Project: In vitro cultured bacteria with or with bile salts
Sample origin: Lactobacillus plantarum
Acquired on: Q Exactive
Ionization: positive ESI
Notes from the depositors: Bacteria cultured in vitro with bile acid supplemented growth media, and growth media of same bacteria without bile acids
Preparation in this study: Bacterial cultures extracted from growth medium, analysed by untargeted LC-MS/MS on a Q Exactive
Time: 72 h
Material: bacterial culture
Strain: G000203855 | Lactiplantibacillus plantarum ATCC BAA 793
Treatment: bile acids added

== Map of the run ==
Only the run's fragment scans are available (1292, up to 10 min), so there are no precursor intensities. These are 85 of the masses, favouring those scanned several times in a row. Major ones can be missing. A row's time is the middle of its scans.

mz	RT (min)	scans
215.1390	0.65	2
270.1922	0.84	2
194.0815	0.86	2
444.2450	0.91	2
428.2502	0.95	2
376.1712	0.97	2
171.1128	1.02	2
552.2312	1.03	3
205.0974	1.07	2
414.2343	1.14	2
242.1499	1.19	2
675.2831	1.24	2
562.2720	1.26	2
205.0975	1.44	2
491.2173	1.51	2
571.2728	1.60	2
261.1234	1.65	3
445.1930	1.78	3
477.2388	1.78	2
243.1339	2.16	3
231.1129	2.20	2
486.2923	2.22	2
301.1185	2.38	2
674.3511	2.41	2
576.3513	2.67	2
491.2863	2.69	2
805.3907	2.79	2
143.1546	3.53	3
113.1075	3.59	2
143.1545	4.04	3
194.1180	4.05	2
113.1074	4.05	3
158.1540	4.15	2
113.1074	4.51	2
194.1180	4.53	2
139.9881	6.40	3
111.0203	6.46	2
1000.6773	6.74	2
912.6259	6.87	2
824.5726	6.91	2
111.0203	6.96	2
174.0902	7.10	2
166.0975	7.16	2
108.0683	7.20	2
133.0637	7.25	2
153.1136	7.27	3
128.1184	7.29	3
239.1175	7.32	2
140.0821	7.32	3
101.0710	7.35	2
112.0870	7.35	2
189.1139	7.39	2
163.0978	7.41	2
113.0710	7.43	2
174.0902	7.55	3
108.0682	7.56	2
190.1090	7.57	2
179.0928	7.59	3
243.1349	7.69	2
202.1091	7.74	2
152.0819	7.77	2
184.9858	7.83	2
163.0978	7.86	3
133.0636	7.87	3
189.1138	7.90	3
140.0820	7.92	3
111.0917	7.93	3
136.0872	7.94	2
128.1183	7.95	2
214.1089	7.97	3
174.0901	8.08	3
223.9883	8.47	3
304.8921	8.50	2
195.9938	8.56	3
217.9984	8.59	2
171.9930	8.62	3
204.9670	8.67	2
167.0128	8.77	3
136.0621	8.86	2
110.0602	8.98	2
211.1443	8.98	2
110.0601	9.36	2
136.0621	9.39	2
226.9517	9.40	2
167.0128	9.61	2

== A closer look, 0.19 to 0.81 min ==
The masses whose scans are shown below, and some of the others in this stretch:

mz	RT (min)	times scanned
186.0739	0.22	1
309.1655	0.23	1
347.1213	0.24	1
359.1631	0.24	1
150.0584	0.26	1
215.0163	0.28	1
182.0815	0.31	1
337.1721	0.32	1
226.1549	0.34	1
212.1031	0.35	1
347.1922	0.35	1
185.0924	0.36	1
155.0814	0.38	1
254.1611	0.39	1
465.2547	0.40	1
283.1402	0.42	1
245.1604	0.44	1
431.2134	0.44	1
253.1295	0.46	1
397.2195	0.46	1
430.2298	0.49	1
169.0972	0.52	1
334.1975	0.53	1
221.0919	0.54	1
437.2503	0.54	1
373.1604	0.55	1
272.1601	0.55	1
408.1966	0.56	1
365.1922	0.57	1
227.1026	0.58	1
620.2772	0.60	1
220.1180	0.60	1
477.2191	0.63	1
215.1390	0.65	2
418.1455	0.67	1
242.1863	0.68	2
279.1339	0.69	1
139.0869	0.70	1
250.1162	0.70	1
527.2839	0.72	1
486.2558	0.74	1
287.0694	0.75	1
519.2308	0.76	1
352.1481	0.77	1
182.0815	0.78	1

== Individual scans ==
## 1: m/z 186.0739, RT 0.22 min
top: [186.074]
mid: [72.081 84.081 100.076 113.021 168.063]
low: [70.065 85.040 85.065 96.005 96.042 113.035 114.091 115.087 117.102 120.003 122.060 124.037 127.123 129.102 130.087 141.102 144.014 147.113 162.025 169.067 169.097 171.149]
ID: Precursor loses H2O to 168.063. Small ions: 130.087 C6H12NO2+, 114.091 C6H12NO+, 113.035 C4H5N2O2+, 100.076 C5H10NO+, 84.081 C5H10N+, 72.081 C4H10N+, 70.065 C4H8N+. Commonly read as 84.081 (lysine or pipecolate immonium), 70.065 (proline immonium), though other structures fit. Candidate ion formulas, none certain: C6H13NNaO4+, score 0.18. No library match.

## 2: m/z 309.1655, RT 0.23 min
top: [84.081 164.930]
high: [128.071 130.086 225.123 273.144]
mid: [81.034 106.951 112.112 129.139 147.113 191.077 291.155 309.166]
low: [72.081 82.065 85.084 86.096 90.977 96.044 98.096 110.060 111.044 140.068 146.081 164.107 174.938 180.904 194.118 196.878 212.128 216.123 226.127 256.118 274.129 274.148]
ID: [M+H]+ of C12H24N2O7, probably fructosyl-lysine, NC(CCCCNCC(=O)C(O)C(O)C(O)CO)C(=O)O.
Peaks: 309.166 C12H25N2O7+ precursor; 291.155 C12H23N2O6+; 274.129 C12H20NO6+; 273.144 C12H21N2O5+; 256.118 C12H18NO5+; 225.123 C11H17N2O3+; 216.123 C10H18NO4+; 212.128 C11H18NO3+; 194.118 C11H16NO2+; 164.107 C10H14NO+; 147.113 C6H15N2O2+; 146.081 C6H12NO3+; 130.086 C6H12NO2+; 129.139 C7H17N2+; 128.071 C6H10NO2+; 112.112 C7H14N+; 111.044 C6H7O2+; 110.060 C6H8NO+; 98.096 C6H12N+; 96.044 C5H6NO+; 86.096 C5H12N+; 84.081 C5H10N+; 82.065 C5H8N+; 81.034 C5H5O+; 72.081 C4H10N+
Chance of each structure for C12H24N2O7 [M+H]+: fructosyl-lysine, NC(CCCCNCC(=O)C(O)C(O)C(O)CO)C(=O)O (0.77); not listed (0.23)

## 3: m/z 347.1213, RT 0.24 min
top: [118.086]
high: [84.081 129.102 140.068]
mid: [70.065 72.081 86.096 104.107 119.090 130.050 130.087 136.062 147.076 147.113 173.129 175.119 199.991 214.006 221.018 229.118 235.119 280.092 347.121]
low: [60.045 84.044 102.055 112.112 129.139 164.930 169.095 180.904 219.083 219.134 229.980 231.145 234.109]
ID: Elutes with scan 2, and together they fit one molecule, C12H24N2O7, as [M+H]+ there and [M+K]+ here. [M+K]+ of C12H24N2O7, probably fructosyl-lysine, NC(CCCCNCC(=O)C(O)C(O)C(O)CO)C(=O)O. Likely class: Carboxylic acids and derivatives. Another ion of the same compound would help confirm this.
Peaks: 347.121 C12H24KN2O7+ precursor; 229.118 C10H17N2O4+; 219.134 C9H19N2O4+; 173.129 C8H17N2O2+; 147.113 C6H15N2O2+; 147.076 C5H11N2O3+; 130.087 C6H12NO2+; 130.050 C5H8NO3+; 129.139 C7H17N2+; 129.102 C6H13N2O+; 118.086 C5H12NO2+; 112.112 C7H14N+; 104.107 C5H14NO+; 102.055 C4H8NO2+; 86.096 C5H12N+; 84.081 C5H10N+; 84.044 C4H6NO+; 72.081 C4H10N+; 70.065 C4H8N+; 60.045 C2H6NO+

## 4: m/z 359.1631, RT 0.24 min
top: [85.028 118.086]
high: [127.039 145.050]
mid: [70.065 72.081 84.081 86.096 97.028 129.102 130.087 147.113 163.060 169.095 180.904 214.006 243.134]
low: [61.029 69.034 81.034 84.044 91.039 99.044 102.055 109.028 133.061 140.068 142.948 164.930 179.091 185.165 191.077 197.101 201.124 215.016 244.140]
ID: Small ions: 163.060 C6H11O5+, 147.113 C6H15N2O2+, 145.050 C6H9O4+, 130.087 C6H12NO2+, 129.102 C6H13N2O+, 127.039 C6H7O3+, 118.086 C5H12NO2+, 109.028 C6H5O2+, 99.044 C5H7O2+, 97.028 C5H5O2+, 91.039 C3H7O3+, 86.096 C5H12N+, 85.028 C4H5O2+, 84.081 C5H10N+, 72.081 C4H10N+, 70.065 C4H8N+, 69.034 C4H5O+. Commonly read as 84.081 (lysine or pipecolate immonium), though other structures fit. Candidate ion formulas, none certain: C16H27N2O5S+, score 0.32. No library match.

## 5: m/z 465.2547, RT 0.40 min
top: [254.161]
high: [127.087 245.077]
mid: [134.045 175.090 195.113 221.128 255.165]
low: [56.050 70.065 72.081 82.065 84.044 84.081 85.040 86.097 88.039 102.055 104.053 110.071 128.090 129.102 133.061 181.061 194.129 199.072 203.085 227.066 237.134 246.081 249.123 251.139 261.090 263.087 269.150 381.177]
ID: Small ions: 127.087 C6H11N2O+, 102.055 C4H8NO2+, 86.097 C5H12N+, 84.044 C4H6NO+. No formula scored well. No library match.

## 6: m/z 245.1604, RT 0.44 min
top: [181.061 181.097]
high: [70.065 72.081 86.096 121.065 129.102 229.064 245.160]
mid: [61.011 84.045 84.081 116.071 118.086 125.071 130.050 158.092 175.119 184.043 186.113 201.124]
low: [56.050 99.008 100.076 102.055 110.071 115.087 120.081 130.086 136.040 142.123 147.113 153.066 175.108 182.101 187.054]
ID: Ion C10H21N4O3+, likely [M+H]+ of C10H20N4O3; structure open.
Peaks: 245.160 C10H21N4O3+ precursor; 201.124 C9H17N2O3+; 186.113 C9H16NO3+; 181.097 C9H13N2O2+; 175.119 C6H15N4O2+; 175.108 C7H15N2O3+; 158.092 C6H12N3O2+; 153.066 C7H9N2O2+; 147.113 C6H15N2O2+; 142.123 C8H16NO+; 130.086 C6H12NO2+; 130.050 C5H8NO3+; 129.102 C6H13N2O+; 125.071 C6H9N2O+; 121.065 C8H9O+; 120.081 C8H10N+; 118.086 C5H12NO2+; 116.071 C5H10NO2+; 115.087 C5H11N2O+; 110.071 C5H8N3+; 102.055 C4H8NO2+; 100.076 C5H10NO+; 99.008 C4H3O3+; 86.096 C5H12N+; 84.081 C5H10N+; 84.045 C4H6NO+; 72.081 C4H10N+; 70.065 C4H8N+; 56.050 C3H6N+

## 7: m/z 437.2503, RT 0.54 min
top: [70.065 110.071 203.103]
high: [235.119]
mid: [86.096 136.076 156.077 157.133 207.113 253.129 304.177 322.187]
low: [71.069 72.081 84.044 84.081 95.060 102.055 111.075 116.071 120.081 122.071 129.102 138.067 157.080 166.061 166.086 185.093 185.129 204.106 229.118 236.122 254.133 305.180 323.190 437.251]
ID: Ion C20H33N6O5+, likely [M+H]+ of C20H32N6O5; structure open.
Peaks: 437.251 C20H33N6O5+ precursor; 322.187 C15H24N5O3+; 304.177 C15H22N5O2+; 253.129 C11H17N4O3+; 235.119 C11H15N4O2+; 207.113 C11H15N2O2+; 203.103 C8H15N2O4+; 166.061 C7H8N3O2+; 157.133 C8H17N2O+; 156.077 C6H10N3O2+; 136.076 C8H10NO+; 129.102 C6H13N2O+; 116.071 C5H10NO2+; 110.071 C5H8N3+; 86.096 C5H12N+; 84.081 C5H10N+; 72.081 C4H10N+; 70.065 C4H8N+

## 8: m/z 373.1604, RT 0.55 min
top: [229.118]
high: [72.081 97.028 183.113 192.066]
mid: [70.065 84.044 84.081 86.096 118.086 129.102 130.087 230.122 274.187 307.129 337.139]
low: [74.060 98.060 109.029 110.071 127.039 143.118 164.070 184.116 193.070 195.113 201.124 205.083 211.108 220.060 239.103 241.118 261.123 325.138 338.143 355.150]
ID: Tentative composition C16H25N2O8+.
Peaks: 355.150 C16H23N2O7+; 337.139 C16H21N2O6+; 307.129 C15H19N2O5+; 261.123 C14H17N2O3+; 241.118 C11H17N2O4+; 239.103 C11H15N2O4+; 229.118 C10H17N2O4+; 211.108 C10H15N2O3+; 205.083 C7H13N2O5+; 201.124 C9H17N2O3+; 195.113 C10H15N2O2+; 192.066 C10H10NO3+; 183.113 C9H15N2O2+; 164.070 C9H10NO2+; 143.118 C7H15N2O+; 130.087 C6H12NO2+; 129.102 C6H13N2O+; 127.039 C6H7O3+; 118.086 C5H12NO2+; 109.029 C6H5O2+; 97.028 C5H5O2+; 86.096 C5H12N+; 84.081 C5H10N+; 84.044 C4H6NO+; 72.081 C4H10N+; 70.065 C4H8N+

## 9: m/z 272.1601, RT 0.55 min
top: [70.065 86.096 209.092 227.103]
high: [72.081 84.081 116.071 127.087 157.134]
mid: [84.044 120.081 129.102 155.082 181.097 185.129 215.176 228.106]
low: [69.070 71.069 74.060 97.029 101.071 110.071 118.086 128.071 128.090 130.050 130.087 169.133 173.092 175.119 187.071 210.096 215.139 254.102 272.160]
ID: Ion C12H22N3O4+, likely [M+H]+ of C12H21N3O4; structure open.
Peaks: 272.160 C12H22N3O4+ precursor; 227.103 C10H15N2O4+; 215.139 C10H19N2O3+; 209.092 C10H13N2O3+; 185.129 C9H17N2O2+; 181.097 C9H13N2O2+; 157.134 C8H17N2O+; 155.082 C7H11N2O2+; 130.087 C6H12NO2+; 130.050 C5H8NO3+; 129.102 C6H13N2O+; 127.087 C6H11N2O+; 120.081 C8H10N+; 116.071 C5H10NO2+; 110.071 C5H8N3+; 86.096 C5H12N+; 84.081 C5H10N+; 84.044 C4H6NO+; 72.081 C4H10N+; 70.065 C4H8N+; 69.070 C5H9+

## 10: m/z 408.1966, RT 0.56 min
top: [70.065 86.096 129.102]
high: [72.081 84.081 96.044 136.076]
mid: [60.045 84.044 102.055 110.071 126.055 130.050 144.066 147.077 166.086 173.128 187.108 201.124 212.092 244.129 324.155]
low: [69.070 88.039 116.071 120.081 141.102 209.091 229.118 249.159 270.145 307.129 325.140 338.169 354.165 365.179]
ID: Tentative composition C16H30N3O9+.
Peaks: 354.165 C16H24N3O6+; 325.140 C15H21N2O6+; 324.155 C15H22N3O5+; 307.129 C15H19N2O5+; 270.145 C12H20N3O4+; 249.159 C14H21N2O2+; 244.129 C10H18N3O4+; 229.118 C10H17N2O4+; 212.092 C10H14NO4+; 201.124 C9H17N2O3+; 187.108 C8H15N2O3+; 173.128 C8H17N2O2+; 166.086 C9H12NO2+; 147.077 C5H11N2O3+; 144.066 C6H10NO3+; 141.102 C7H13N2O+; 136.076 C8H10NO+; 130.050 C5H8NO3+; 129.102 C6H13N2O+; 126.055 C6H8NO2+; 120.081 C8H10N+; 116.071 C5H10NO2+; 110.071 C5H8N3+; 102.055 C4H8NO2+; 96.044 C5H6NO+; 88.039 C3H6NO2+; 86.096 C5H12N+; 84.081 C5H10N+; 84.044 C4H6NO+; 72.081 C4H10N+; 70.065 C4H8N+; 69.070 C5H9+; 60.045 C2H6NO+

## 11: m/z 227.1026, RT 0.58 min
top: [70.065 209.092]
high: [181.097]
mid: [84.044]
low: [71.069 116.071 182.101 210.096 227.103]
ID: Ion formula C10H15N2O4+; adduct and structure open. Likely class: Carboxylic acids and derivatives.
Peaks: 227.103 C10H15N2O4+ precursor; 209.092 C10H13N2O3+; 181.097 C9H13N2O2+; 116.071 C5H10NO2+; 84.044 C4H6NO+; 70.065 C4H8N+

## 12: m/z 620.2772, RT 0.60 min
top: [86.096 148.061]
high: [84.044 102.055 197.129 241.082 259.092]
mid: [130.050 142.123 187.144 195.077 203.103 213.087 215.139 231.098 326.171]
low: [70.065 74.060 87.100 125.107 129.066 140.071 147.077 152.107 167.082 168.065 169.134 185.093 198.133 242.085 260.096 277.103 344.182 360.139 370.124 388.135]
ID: Ion C25H42N5O13+, likely [M+H]+ of C25H41N5O13; structure open.
Peaks: 388.135 C15H22N3O9+; 326.171 C15H24N3O5+; 277.103 C10H17N2O7+; 259.092 C10H15N2O6+; 241.082 C10H13N2O5+; 231.098 C9H15N2O5+; 215.139 C10H19N2O3+; 213.087 C9H13N2O4+; 203.103 C8H15N2O4+; 197.129 C10H17N2O2+; 195.077 C9H11N2O3+; 187.144 C9H19N2O2+; 169.134 C9H17N2O+; 167.082 C8H11N2O2+; 152.107 C9H14NO+; 148.061 C5H10NO4+; 142.123 C8H16NO+; 130.050 C5H8NO3+; 129.066 C5H9N2O2+; 125.107 C7H13N2+; 102.055 C4H8NO2+; 86.096 C5H12N+; 84.044 C4H6NO+; 74.060 C3H8NO+; 70.065 C4H8N+
Chance of each structure for C25H41N5O13 [M+H]+: CC(C)CC(N)C(=O)NC(C(=O)NC(CCC(=O)O)C(=O)NC(CCC(=O)O)C(=O)NC(CCC(=O)O)C(=O)O)C(C)O (in silico) (0.09); CCC(C)C(N)C(=O)NC(C(=O)NC(CCC(=O)O)C(=O)NC(CCC(=O)O)C(=O)NC(CCC(=O)O)C(=O)O)C(C)O (in silico) (0.04); not listed (0.87)

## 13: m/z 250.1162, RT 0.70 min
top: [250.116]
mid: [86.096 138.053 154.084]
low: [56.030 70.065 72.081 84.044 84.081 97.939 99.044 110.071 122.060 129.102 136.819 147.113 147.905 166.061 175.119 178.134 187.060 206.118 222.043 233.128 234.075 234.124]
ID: Ion formula C10H17N3NaO3+; adduct and structure open. Another ion of the same compound would help confirm this.
Peaks: 250.116 C10H17N3NaO3+ precursor; 166.061 C7H8N3O2+; 154.084 C6H13NNaO2+; 147.113 C6H15N2O2+; 138.053 C5H9NNaO2+; 129.102 C6H13N2O+; 122.060 C7H8NO+; 110.071 C5H8N3+; 99.044 C5H7O2+; 86.096 C5H12N+; 84.081 C5H10N+; 84.044 C4H6NO+; 72.081 C4H10N+; 70.065 C4H8N+

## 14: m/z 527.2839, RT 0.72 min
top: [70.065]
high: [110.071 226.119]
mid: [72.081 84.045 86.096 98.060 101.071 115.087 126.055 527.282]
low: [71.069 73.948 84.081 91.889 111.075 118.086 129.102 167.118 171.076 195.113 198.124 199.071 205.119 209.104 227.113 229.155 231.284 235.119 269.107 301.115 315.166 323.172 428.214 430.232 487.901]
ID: Ion C23H39N6O8+, likely [M+H]+ of C23H38N6O8; structure open.
Peaks: 527.282 C23H39N6O8+ precursor; 315.166 C13H23N4O5+; 269.107 C19H13N2+; 229.155 C11H21N2O3+; 226.119 C10H16N3O3+; 198.124 C9H16N3O2+; 195.113 C10H15N2O2+; 167.118 C9H15N2O+; 129.102 C6H13N2O+; 126.055 C6H8NO2+; 118.086 C5H12NO2+; 115.087 C5H11N2O+; 110.071 C5H8N3+; 101.071 C4H9N2O+; 98.060 C5H8NO+; 86.096 C5H12N+; 84.081 C5H10N+; 84.045 C4H6NO+; 72.081 C4H10N+; 70.065 C4H8N+
Chance of each structure for C23H38N6O8 [M+H]+: CC(C)C(NC(=O)C(CO)NC(=O)C(CCC(N)=O)NC(=O)C1CCCN1C(=O)C1CCCN1)C(=O)O (in silico) (0.22); not listed (0.78)

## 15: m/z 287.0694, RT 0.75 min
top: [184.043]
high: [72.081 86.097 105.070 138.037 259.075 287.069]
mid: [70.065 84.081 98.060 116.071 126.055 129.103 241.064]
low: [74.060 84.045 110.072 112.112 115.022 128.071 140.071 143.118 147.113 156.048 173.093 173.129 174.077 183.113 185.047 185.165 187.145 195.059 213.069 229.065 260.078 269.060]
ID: Ion C11H15N2O5S+, likely [M+H]+ of C11H14N2O5S; structure open.
Peaks: 287.069 C11H15N2O5S+ precursor; 269.060 C11H13N2O4S+; 259.075 C10H15N2O4S+; 241.064 C10H13N2O3S+; 229.065 C9H13N2O3S+; 213.069 C9H13N2O2S+; 195.059 C9H11N2OS+; 184.043 C8H10NO2S+; 183.113 C9H15N2O2+; 174.077 C7H12NO4+; 173.093 C7H13N2O3+; 156.048 C7H10NOS+; 140.071 C7H10NO2+; 138.037 C7H8NS+; 128.071 C6H10NO2+; 126.055 C6H8NO2+; 116.071 C5H10NO2+; 115.022 C5H7OS+; 105.070 C8H9+; 98.060 C5H8NO+; 86.097 C5H12N+; 84.081 C5H10N+; 84.045 C4H6NO+; 74.060 C3H8NO+; 72.081 C4H10N+; 70.065 C4H8N+

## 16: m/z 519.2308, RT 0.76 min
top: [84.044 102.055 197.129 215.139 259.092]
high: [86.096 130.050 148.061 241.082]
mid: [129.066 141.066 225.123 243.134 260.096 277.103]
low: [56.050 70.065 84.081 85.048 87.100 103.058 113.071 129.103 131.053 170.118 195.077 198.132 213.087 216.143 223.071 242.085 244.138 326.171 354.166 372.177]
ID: Ion C21H35N4O11+, likely [M+H]+ of C21H34N4O11; structure open.
Peaks: 354.166 C16H24N3O6+; 277.103 C10H17N2O7+; 259.092 C10H15N2O6+; 243.134 C11H19N2O4+; 241.082 C10H13N2O5+; 225.123 C11H17N2O3+; 215.139 C10H19N2O3+; 213.087 C9H13N2O4+; 197.129 C10H17N2O2+; 195.077 C9H11N2O3+; 170.118 C9H16NO2+; 148.061 C5H10NO4+; 141.066 C6H9N2O2+; 130.050 C5H8NO3+; 129.066 C5H9N2O2+; 102.055 C4H8NO2+; 86.096 C5H12N+; 84.044 C4H6NO+
Chance of each structure for C21H34N4O11 [M+H]+: CC(C)CC(NC(=O)C(N)CCC(=O)O)C(=O)NC(CCC(=O)O)C(=O)NC(CCC(=O)O)C(=O)O (in silico) (0.15); not listed (0.85)

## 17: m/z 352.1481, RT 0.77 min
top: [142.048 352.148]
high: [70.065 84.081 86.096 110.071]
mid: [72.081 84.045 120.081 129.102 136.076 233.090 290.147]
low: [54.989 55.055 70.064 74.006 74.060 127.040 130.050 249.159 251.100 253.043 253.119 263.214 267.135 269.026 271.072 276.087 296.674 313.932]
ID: Ion C14H23N3NaO6+, likely [M+Na]+ of C14H23N3O6; structure open.
Peaks: 352.148 C14H23N3NaO6+ precursor; 290.147 C13H21N3NaO3+; 267.135 C13H19N2O4+; 253.119 C12H17N2O4+; 253.043 C8H10N2NaO6+; 251.100 C10H16N2NaO4+; 233.090 C10H14N2NaO3+; 142.048 C4H9NNaO3+; 136.076 C8H10NO+; 130.050 C5H8NO3+; 129.102 C6H13N2O+; 127.040 C6H7O3+; 120.081 C8H10N+; 110.071 C5H8N3+; 86.096 C5H12N+; 84.081 C5H10N+; 84.045 C4H6NO+; 74.060 C3H8NO+; 72.081 C4H10N+; 70.065 C4H8N+; 55.055 C4H7+
Chance of each structure for C14H23N3O6 [M+Na]+: CC(C)C(NC(=O)C1CCC(=O)N1)C(=O)NC(C(=O)O)C(C)O (in silico) (0.11); not listed (0.89)

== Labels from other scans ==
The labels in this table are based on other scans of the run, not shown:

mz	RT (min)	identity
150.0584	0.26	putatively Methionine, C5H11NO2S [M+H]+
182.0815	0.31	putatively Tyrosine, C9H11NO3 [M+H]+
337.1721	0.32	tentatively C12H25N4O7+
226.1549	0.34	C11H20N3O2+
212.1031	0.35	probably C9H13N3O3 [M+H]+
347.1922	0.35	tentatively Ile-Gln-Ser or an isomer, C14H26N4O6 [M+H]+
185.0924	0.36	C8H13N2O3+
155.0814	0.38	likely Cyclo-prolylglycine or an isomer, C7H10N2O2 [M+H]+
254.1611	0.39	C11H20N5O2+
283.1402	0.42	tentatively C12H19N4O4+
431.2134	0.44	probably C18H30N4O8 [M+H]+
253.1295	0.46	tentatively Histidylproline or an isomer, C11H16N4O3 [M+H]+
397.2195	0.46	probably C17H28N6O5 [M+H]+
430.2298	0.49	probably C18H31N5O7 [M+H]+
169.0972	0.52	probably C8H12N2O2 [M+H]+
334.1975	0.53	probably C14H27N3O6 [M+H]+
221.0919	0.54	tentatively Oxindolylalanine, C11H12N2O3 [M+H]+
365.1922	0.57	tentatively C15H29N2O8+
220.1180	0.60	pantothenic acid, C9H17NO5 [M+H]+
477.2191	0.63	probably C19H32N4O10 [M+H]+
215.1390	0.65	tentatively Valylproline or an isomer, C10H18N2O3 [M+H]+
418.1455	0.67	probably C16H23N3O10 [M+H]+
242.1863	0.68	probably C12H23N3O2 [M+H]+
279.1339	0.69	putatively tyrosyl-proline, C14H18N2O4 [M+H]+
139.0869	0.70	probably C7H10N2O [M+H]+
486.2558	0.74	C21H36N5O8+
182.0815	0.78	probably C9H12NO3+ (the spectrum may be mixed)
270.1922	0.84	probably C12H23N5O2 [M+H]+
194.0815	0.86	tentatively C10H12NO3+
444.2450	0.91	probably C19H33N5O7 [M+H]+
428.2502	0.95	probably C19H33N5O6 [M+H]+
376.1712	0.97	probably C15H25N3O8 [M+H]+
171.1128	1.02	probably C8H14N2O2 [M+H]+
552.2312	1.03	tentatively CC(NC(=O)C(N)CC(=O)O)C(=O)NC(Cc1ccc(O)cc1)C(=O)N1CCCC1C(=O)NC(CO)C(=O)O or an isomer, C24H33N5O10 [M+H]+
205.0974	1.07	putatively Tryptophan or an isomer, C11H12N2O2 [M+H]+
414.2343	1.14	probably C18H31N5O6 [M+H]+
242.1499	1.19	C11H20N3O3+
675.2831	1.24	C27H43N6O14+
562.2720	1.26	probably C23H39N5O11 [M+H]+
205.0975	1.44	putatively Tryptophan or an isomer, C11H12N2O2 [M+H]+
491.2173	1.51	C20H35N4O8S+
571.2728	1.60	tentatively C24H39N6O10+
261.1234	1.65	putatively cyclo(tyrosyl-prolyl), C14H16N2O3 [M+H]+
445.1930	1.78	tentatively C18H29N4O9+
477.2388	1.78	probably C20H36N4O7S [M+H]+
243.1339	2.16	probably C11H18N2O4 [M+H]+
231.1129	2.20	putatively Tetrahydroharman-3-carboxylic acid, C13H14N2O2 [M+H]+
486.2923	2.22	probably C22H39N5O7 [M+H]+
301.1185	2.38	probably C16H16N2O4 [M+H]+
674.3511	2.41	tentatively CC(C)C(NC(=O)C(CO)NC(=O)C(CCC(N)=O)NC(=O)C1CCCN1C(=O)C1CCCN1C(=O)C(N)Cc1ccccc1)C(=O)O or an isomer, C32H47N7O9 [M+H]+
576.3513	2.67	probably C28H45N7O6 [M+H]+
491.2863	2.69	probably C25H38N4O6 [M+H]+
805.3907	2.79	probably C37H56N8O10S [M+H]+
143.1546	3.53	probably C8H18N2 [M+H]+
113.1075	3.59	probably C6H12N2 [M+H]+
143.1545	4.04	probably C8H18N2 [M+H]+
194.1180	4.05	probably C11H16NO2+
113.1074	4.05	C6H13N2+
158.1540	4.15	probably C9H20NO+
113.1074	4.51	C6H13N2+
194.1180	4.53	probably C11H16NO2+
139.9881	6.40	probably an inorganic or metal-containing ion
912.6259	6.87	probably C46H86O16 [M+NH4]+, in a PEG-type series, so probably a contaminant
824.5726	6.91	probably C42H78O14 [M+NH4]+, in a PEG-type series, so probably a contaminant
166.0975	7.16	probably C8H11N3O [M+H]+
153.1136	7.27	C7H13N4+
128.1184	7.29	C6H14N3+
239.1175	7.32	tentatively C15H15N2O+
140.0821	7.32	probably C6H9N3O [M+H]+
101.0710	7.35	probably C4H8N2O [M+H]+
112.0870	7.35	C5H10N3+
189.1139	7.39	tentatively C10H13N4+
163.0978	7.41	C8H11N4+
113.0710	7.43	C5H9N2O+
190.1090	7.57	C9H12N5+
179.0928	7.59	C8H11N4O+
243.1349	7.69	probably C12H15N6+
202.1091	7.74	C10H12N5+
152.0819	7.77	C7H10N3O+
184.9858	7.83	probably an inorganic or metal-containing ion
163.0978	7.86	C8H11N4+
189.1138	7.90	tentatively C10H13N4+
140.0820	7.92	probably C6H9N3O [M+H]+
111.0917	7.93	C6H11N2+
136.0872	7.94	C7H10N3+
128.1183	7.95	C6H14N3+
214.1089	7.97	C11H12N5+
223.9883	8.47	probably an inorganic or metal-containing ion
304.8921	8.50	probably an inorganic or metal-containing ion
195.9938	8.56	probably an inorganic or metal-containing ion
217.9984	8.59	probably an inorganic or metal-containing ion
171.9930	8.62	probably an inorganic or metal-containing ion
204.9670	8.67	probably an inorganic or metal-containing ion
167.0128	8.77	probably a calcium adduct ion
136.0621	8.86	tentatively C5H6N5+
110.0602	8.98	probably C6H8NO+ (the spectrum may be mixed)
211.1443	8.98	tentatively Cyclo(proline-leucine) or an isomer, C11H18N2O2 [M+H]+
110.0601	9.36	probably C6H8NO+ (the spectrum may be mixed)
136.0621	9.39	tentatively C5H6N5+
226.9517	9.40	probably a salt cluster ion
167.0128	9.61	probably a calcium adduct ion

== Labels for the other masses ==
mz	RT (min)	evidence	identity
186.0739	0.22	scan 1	unassigned
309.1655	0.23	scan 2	likely fructosyl-lysine, C12H24N2O7 [M+H]+
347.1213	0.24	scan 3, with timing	probably [M+K]+ of the molecule that gives 309.1655 (likely fructosyl-lysine)
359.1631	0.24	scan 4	unassigned
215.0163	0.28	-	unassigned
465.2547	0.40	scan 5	unassigned
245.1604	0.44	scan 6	probably C10H20N4O3 [M+H]+
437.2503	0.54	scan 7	probably C20H32N6O5 [M+H]+
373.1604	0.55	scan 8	tentatively C16H25N2O8+
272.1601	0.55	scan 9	probably C12H21N3O4 [M+H]+
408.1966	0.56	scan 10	tentatively C16H30N3O9+
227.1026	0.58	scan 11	C10H15N2O4+
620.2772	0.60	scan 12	probably C25H41N5O13 [M+H]+
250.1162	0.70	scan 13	probably C10H17N3NaO3+
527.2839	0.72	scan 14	probably C23H38N6O8 [M+H]+
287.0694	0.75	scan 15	probably C11H14N2O5S [M+H]+
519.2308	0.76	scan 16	probably C21H34N4O11 [M+H]+
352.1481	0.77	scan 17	probably C14H23N3O6 [M+Na]+
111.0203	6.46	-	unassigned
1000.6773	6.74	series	probably an ethoxylated polymer, in a series with steps of C2H4O
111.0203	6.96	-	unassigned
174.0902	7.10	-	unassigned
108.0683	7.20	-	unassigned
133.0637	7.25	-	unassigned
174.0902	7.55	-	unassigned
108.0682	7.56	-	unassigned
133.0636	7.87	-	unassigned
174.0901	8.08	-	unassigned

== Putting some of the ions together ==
- At 0.23 min, 2 masses probably come from one molecule, likely fructosyl-lysine (C12H24N2O7): 309.1655 [M+H]+ and 347.1213 [M+K]+.